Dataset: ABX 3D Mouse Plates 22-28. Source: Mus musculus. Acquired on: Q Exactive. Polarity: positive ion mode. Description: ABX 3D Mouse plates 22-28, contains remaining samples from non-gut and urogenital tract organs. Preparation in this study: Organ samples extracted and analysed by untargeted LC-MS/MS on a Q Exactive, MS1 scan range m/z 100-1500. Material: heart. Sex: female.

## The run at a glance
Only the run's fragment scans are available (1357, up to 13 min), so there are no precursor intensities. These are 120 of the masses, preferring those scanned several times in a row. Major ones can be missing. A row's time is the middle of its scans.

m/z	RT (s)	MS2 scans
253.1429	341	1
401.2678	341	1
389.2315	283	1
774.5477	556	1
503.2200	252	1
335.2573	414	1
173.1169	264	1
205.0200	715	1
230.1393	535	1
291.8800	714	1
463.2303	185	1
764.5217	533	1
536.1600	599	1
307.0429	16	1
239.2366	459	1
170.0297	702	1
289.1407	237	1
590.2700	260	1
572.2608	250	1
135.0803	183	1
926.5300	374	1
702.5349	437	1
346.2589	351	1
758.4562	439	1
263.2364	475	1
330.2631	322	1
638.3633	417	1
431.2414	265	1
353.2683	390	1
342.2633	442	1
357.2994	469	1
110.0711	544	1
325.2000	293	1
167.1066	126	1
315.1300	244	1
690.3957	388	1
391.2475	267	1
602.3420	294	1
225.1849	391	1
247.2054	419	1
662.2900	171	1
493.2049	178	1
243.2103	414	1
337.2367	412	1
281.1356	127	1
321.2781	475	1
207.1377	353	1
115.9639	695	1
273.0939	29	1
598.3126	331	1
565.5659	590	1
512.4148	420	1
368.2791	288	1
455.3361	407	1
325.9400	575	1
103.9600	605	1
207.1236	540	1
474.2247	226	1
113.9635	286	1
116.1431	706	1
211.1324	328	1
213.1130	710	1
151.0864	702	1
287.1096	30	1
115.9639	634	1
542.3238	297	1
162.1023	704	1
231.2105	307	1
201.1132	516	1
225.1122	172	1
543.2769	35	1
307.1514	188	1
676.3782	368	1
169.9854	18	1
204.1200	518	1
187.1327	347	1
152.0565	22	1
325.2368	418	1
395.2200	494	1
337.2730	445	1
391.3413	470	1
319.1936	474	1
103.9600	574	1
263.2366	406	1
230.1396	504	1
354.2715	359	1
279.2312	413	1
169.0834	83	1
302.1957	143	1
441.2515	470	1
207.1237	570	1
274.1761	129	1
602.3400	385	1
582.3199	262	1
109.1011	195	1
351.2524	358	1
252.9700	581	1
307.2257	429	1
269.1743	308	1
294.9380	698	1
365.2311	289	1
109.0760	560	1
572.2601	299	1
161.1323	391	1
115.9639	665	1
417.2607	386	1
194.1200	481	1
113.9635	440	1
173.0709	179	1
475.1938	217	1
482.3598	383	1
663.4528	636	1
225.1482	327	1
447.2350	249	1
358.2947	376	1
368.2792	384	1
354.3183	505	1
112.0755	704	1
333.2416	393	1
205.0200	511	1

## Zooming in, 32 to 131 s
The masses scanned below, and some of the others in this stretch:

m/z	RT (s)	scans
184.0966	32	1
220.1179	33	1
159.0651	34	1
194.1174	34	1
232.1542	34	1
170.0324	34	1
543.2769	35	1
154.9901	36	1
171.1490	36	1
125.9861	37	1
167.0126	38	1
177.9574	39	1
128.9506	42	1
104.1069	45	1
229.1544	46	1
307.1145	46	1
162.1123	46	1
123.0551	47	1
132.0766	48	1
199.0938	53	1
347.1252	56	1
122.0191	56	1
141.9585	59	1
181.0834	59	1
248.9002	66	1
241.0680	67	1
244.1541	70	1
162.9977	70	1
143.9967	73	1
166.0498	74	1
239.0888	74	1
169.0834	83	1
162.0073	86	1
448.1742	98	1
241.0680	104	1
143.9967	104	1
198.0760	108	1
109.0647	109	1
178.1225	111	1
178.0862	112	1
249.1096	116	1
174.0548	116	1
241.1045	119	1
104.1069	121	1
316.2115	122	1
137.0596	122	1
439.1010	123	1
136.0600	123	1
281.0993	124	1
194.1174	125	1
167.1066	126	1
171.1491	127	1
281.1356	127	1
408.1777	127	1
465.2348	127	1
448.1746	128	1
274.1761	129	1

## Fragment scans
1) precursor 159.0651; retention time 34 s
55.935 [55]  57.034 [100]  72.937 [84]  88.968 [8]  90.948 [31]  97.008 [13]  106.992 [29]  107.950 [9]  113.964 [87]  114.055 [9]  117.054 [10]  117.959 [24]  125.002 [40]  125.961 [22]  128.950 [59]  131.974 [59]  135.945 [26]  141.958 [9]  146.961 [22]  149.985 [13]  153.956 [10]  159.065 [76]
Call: Best ion formula, uncertain: C7H11O4+. This scan alone may not settle the call. Much of the strong signal is not assigned to this ion.

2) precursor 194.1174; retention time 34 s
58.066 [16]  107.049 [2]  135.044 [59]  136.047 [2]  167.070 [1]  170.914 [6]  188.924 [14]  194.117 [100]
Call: [M]+ of C11H16NO2; a weak lead is (4-carboxyphenyl)methyl-trimethylazanium, C[N+](C)(C)Cc1ccc(C(=O)O)cc1 or something close to it. Class: Benzene and substituted derivatives.
Chance of each structure for C11H16NO2 [M]+:
- (4-carboxyphenyl)methyl-trimethylazanium, C[N+](C)(C)Cc1ccc(C(=O)O)cc1 0.39
- (3-carboxyphenyl)methyl-trimethylazanium, C[N+](C)(C)Cc1cccc(C(=O)O)c1 0.03
- none of these 0.58
Annotated peaks:
- 194.117 = C11H16NO2+ (precursor)
- 135.044 = C8H7O2+ loss of C3H9N
- 107.049 = C7H7O+ loss of C4H9NO
- 58.066 = C3H8N+

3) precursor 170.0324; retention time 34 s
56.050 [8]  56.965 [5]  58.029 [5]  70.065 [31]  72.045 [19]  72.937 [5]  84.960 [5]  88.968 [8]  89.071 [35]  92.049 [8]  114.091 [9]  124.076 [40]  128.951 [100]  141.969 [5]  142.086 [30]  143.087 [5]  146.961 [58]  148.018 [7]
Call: Likely inorganic or metal-containing ion. This scan alone may not settle the call.

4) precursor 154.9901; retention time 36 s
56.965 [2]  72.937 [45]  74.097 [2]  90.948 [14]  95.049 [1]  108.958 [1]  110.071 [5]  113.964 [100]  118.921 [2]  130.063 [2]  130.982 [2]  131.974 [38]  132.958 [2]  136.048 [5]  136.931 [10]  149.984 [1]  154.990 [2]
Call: Likely inorganic or metal-containing ion.

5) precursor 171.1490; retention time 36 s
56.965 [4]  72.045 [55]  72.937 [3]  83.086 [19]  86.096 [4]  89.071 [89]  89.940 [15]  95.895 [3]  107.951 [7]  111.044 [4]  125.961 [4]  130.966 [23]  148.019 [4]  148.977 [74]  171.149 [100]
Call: Tentatively 3-Cyclohexyl-1,1-dimethylurea, CN(C)C(=O)NC1CCCCC1 (C9H18N2O, [M+H]+).
Chance of each structure for C9H18N2O [M+H]+:
- 3-Cyclohexyl-1,1-dimethylurea, CN(C)C(=O)NC1CCCCC1 0.59
- none of these 0.41
Annotated peaks:
- 171.149 = C9H19N2O+ (precursor)
- 89.071 = C3H9N2O+ loss of C6H10
- 86.096 = C5H12N+ loss of C4H7NO
- 83.086 = C6H11+ loss of C3H8N2O
- 72.045 = C3H6NO+ loss of C6H13N

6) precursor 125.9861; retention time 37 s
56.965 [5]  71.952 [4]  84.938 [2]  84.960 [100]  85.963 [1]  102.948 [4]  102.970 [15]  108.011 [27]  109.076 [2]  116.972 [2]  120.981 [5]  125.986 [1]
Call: Likely inorganic or metal-containing ion. This scan alone may not settle the call.

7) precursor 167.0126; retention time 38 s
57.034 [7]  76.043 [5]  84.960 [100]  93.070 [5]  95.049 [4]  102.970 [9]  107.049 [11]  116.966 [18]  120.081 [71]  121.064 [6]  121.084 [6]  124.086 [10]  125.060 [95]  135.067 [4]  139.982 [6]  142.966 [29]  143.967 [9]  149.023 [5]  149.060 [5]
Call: Likely calcium adduct ion: CaC5H7N2O2+. This scan alone may not settle the call.

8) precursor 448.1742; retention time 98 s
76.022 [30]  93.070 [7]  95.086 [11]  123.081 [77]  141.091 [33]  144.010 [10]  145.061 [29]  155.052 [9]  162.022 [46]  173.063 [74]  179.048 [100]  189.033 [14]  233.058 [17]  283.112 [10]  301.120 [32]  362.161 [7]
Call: Composition C18H30N3O8S+; not identified further. Class: Carboxylic acids and derivatives.
Annotated peaks:
- 301.120 = C13H21N2O4S+
- 283.112 = C13H19N2O3S+
- 233.058 = C8H13N2O4S+
- 173.063 = C8H13O2S+
- 162.022 = C5H8NO3S+
- 155.052 = C8H11OS+
- 145.061 = C5H9N2O3+
- 144.010 = C5H6NO2S+
- 141.091 = C8H13O2+
- 123.081 = C8H11O+
- 95.086 = C7H11+
- 93.070 = C7H9+
- 76.022 = C2H6NS+

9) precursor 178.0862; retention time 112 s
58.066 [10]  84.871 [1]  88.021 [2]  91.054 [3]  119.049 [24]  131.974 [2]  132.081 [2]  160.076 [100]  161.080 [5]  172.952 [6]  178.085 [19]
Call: Likely 5-Hydroxytryptophol, OCCc1c[nH]c2ccc(O)cc12 (C10H11NO2, [M+H]+).
Chance of each structure for C10H11NO2 [M+H]+:
- 5-Hydroxytryptophol, OCCc1c[nH]c2ccc(O)cc12 0.74
- none of these 0.26
Annotated peaks:
- 178.085 = C10H12NO2+ (precursor)
- 160.076 = C10H10NO+ loss of H2O
- 119.049 = C8H7O+ loss of C2H5NO
- 58.066 = C3H8N+

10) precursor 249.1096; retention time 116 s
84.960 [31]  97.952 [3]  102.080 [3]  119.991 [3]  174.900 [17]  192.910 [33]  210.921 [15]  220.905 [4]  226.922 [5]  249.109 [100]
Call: Likely inorganic or metal-containing ion.

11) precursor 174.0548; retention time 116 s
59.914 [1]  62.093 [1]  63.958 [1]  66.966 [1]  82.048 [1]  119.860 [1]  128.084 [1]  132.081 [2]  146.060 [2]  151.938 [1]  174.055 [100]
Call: Best ion formula, uncertain: C10H8NO2+.

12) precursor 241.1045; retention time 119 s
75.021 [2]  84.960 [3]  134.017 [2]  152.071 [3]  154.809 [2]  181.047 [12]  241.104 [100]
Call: Best ion formula, uncertain: C10H18NaO5+. This scan alone may not settle the call.
Annotated peaks:
- 241.104 = C10H18NaO5+ (precursor)
- 181.047 = C7H10NaO4+ loss of C3H8O

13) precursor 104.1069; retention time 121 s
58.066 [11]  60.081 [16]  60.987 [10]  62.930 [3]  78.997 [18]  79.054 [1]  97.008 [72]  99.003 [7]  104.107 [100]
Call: Composition C5H14NO+; not identified further.

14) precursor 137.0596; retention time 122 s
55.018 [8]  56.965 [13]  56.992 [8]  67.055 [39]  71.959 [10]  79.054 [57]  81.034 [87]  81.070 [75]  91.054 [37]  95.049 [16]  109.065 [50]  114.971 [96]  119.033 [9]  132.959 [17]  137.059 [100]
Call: Composition C8H9O2+; not identified further.
Chance of each structure:
- alpha-Methyl-2-furanacrolein, CC(C=O)=Cc1ccco1 as [M+H]+ 0.12
- Furfuryl propionate, CCC(=O)OCc1ccco1 as [M+H-H2O]+ 0.04
- 3-(3-Furanyl)-2-methyl-2-propenal, CC(C=O)=Cc1ccoc1 as [M+H]+ 0.03
- none of these 0.81
Annotated peaks:
- 137.059 = C8H9O2+ (precursor)
- 109.065 = C7H9O+ loss of CO
- 95.049 = C6H7O+ loss of C2H2O
- 91.054 = C7H7+ loss of CH2O2
- 81.070 = C6H9+ loss of C2O2
- 81.034 = C5H5O+ loss of C3H4O
- 79.054 = C6H7+ loss of C2H2O2
- 67.055 = C5H7+ loss of C3H2O2
- 55.018 = C3H3O+ loss of C5H6O

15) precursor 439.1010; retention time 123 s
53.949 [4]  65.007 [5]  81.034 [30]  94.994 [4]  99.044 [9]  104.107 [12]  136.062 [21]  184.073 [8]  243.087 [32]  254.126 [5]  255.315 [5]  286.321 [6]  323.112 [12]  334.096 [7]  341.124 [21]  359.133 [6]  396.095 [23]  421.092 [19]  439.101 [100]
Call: Ion C17H20N4O8P+, likely [M+H]+ of C17H19N4O8P; structure open. Class: Pteridines and derivatives.
Chance of each structure:
- Cc1cc2nc3c(O)nc(=O)nc-3n(CC(O)C(O)C3COP(=O)(O)O3)c2cc1C as [M+H]+ 0.16
- flavin mononucleotide, Cc1cc2nc3c(O)nc(=O)nc-3n(CC(O)C(O)C(O)COP(=O)(O)O)c2cc1C as [M+H-H2O]+ 0.04
- none of these 0.80
Annotated peaks:
- 439.101 = C17H20N4O8P+ (precursor)
- 421.092 = C17H18N4O7P+ loss of H2O
- 396.095 = C16H19N3O7P+ loss of HNCO
- 341.124 = C17H17N4O4+ loss of H3PO4
- 334.096 = C15H17N3O4P+
- 243.087 = C12H11N4O2+
- 104.107 = C5H14NO+
- 99.044 = C5H7O2+
- 81.034 = C5H5O+

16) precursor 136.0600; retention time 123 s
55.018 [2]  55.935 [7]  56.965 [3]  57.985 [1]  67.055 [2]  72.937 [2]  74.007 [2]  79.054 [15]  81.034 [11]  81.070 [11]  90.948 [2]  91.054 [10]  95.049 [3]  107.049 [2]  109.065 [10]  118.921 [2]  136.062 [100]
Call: By mass alone: 67.055 C5H7+.

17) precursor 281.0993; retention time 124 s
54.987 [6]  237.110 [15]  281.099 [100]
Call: Ion C10H13N6O4+, likely [M+H]+ of C10H12N6O4; structure open. This scan alone may not settle the call.
Annotated peaks:
- 281.099 = C10H13N6O4+ (precursor)
- 237.110 = C9H13N6O2+ loss of CO2

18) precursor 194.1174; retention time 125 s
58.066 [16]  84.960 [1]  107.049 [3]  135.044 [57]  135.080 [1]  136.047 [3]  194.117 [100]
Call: Tentatively (4-carboxyphenyl)methyl-trimethylazanium, C[N+](C)(C)Cc1ccc(C(=O)O)cc1 (C11H16NO2, [M]+).
Chance of each structure for C11H16NO2 [M]+:
- (4-carboxyphenyl)methyl-trimethylazanium, C[N+](C)(C)Cc1ccc(C(=O)O)cc1 0.58
- (3-carboxyphenyl)methyl-trimethylazanium, C[N+](C)(C)Cc1cccc(C(=O)O)c1 0.06
- none of these 0.36
Annotated peaks:
- 194.117 = C11H16NO2+ (precursor)
- 135.044 = C8H7O2+ loss of C3H9N
- 107.049 = C7H7O+ loss of C4H9NO
- 58.066 = C3H8N+

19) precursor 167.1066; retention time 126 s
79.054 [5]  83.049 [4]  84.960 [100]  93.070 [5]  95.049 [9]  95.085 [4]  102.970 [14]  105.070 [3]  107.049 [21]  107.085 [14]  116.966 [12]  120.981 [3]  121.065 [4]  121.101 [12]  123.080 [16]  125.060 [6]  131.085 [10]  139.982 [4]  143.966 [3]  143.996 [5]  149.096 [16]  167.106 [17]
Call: Composition C10H15O2+; not identified further.

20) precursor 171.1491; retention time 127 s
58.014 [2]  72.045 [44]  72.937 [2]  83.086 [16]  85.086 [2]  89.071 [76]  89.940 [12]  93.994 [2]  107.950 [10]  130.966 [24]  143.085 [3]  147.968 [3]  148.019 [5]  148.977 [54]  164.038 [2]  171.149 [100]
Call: Tentatively 3-Cyclohexyl-1,1-dimethylurea, CN(C)C(=O)NC1CCCCC1 (C9H18N2O, [M+H]+).
Chance of each structure for C9H18N2O [M+H]+:
- 3-Cyclohexyl-1,1-dimethylurea, CN(C)C(=O)NC1CCCCC1 0.59
- none of these 0.41
Annotated peaks:
- 171.149 = C9H19N2O+ (precursor)
- 89.071 = C3H9N2O+ loss of C6H10
- 83.086 = C6H11+ loss of C3H8N2O
- 72.045 = C3H6NO+ loss of C6H13N

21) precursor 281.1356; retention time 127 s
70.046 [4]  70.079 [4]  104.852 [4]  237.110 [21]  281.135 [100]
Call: Best ion formula, uncertain: C13H22NaO5+.
Annotated peaks:
- 281.135 = C13H22NaO5+ (precursor)
- 237.110 = C11H18NaO4+ loss of C2H4O

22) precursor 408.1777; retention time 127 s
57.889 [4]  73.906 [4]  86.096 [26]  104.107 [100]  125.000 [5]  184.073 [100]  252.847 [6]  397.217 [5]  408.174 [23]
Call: Candidate ion formulas, none certain: C22H27NNaO5+ 0.18. By mass alone: 104.107 C5H14NO+, 86.096 C5H12N+. Commonly read as 104.107 (choline), though other structures fit.

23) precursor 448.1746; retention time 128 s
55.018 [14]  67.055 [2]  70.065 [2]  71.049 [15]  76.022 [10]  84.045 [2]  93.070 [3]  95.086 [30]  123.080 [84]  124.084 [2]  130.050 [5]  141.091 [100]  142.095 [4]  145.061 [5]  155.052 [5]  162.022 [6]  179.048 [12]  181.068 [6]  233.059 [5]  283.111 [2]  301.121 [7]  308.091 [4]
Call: Best ion formula, uncertain: C18H30N3O8S+.
Annotated peaks:
- 308.091 = C10H18N3O6S+
- 301.121 = C13H21N2O4S+
- 181.068 = C10H13OS+
- 162.022 = C5H8NO3S+
- 155.052 = C8H11OS+
- 145.061 = C5H9N2O3+
- 141.091 = C8H13O2+
- 130.050 = C5H8NO3+
- 123.080 = C8H11O+
- 95.086 = C7H11+
- 76.022 = C2H6NS+
- 71.049 = C4H7O+
- 55.018 = C3H3O+

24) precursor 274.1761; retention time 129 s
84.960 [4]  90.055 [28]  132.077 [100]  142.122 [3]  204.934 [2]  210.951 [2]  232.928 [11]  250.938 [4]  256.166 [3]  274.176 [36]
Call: Candidate ion formulas, none certain: C12H24N3O4+ 0.66. The first would be C12H23N3O4 as [M+H]+. Assuming C12H24N3O4+: assigned product ions: 132.077 C4H10N3O2+, 90.055 C3H8NO2+.

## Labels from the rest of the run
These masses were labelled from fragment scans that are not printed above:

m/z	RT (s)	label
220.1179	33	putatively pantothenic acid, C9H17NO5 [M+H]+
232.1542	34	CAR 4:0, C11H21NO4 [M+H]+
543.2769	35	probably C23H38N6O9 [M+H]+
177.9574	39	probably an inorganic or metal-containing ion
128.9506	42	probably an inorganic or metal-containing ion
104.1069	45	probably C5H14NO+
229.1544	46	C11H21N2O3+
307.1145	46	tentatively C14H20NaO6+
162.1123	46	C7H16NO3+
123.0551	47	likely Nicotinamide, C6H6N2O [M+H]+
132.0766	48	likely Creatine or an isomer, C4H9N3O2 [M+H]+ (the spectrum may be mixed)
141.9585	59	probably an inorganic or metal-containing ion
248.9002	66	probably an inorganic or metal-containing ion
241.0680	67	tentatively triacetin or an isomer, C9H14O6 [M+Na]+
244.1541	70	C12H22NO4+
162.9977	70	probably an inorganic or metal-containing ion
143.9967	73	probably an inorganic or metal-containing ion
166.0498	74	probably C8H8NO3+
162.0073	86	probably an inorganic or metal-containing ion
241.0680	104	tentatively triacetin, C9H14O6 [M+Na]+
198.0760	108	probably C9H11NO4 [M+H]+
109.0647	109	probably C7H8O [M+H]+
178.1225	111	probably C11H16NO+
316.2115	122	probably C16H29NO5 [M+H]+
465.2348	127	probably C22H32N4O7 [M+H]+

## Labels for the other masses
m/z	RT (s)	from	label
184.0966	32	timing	probably [M+H-2H2O]+ of the molecule that gives 220.1179 (putatively pantothenic acid)
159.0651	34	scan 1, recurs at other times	tentatively C7H11O4+ (the spectrum may be mixed) (perhaps background, or a peak's tail)
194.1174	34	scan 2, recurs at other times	tentatively (4-carboxyphenyl)methyl-trimethylazanium or an isomer, C11H16NO2 [M]+, usually a lab contaminant (perhaps background, or a peak's tail)
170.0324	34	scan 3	probably an inorganic or metal-containing ion
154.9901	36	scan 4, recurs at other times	probably an inorganic or metal-containing ion (perhaps background, or a peak's tail)
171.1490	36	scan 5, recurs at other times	tentatively 3-Cyclohexyl-1,1-dimethylurea, C9H18N2O [M+H]+ (perhaps background, or a peak's tail)
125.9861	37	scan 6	probably an inorganic or metal-containing ion
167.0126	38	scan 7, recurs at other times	probably a calcium adduct ion (perhaps background, or a peak's tail)
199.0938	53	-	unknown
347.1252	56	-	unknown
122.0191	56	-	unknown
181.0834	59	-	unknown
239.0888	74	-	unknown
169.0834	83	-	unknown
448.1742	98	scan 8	C18H30N3O8S+
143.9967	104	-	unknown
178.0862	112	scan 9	likely 5-Hydroxytryptophol, C10H11NO2 [M+H]+
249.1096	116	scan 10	probably an inorganic or metal-containing ion
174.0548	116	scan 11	tentatively C10H8NO2+
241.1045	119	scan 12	tentatively C10H18NaO5+
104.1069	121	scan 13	probably C5H14NO+
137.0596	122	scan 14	C8H9O2+
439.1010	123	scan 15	probably C17H19N4O8P [M+H]+
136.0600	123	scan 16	unknown
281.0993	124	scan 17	probably C10H12N6O4 [M+H]+
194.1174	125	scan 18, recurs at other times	tentatively (4-carboxyphenyl)methyl-trimethylazanium, C11H16NO2 [M]+, usually a lab contaminant (perhaps background, or a peak's tail)
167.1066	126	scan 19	probably C10H15O2+
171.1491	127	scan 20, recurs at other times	tentatively 3-Cyclohexyl-1,1-dimethylurea, C9H18N2O [M+H]+ (perhaps background, or a peak's tail)
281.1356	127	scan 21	tentatively C13H22NaO5+
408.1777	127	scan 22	unknown
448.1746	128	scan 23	tentatively C18H30N3O8S+
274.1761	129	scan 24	unknown

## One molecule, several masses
- At 33 s, 2 masses probably come from one molecule, putatively pantothenic acid (C9H17NO5): 220.1179 [M+H]+ and 184.0966 [M+H-2H2O]+.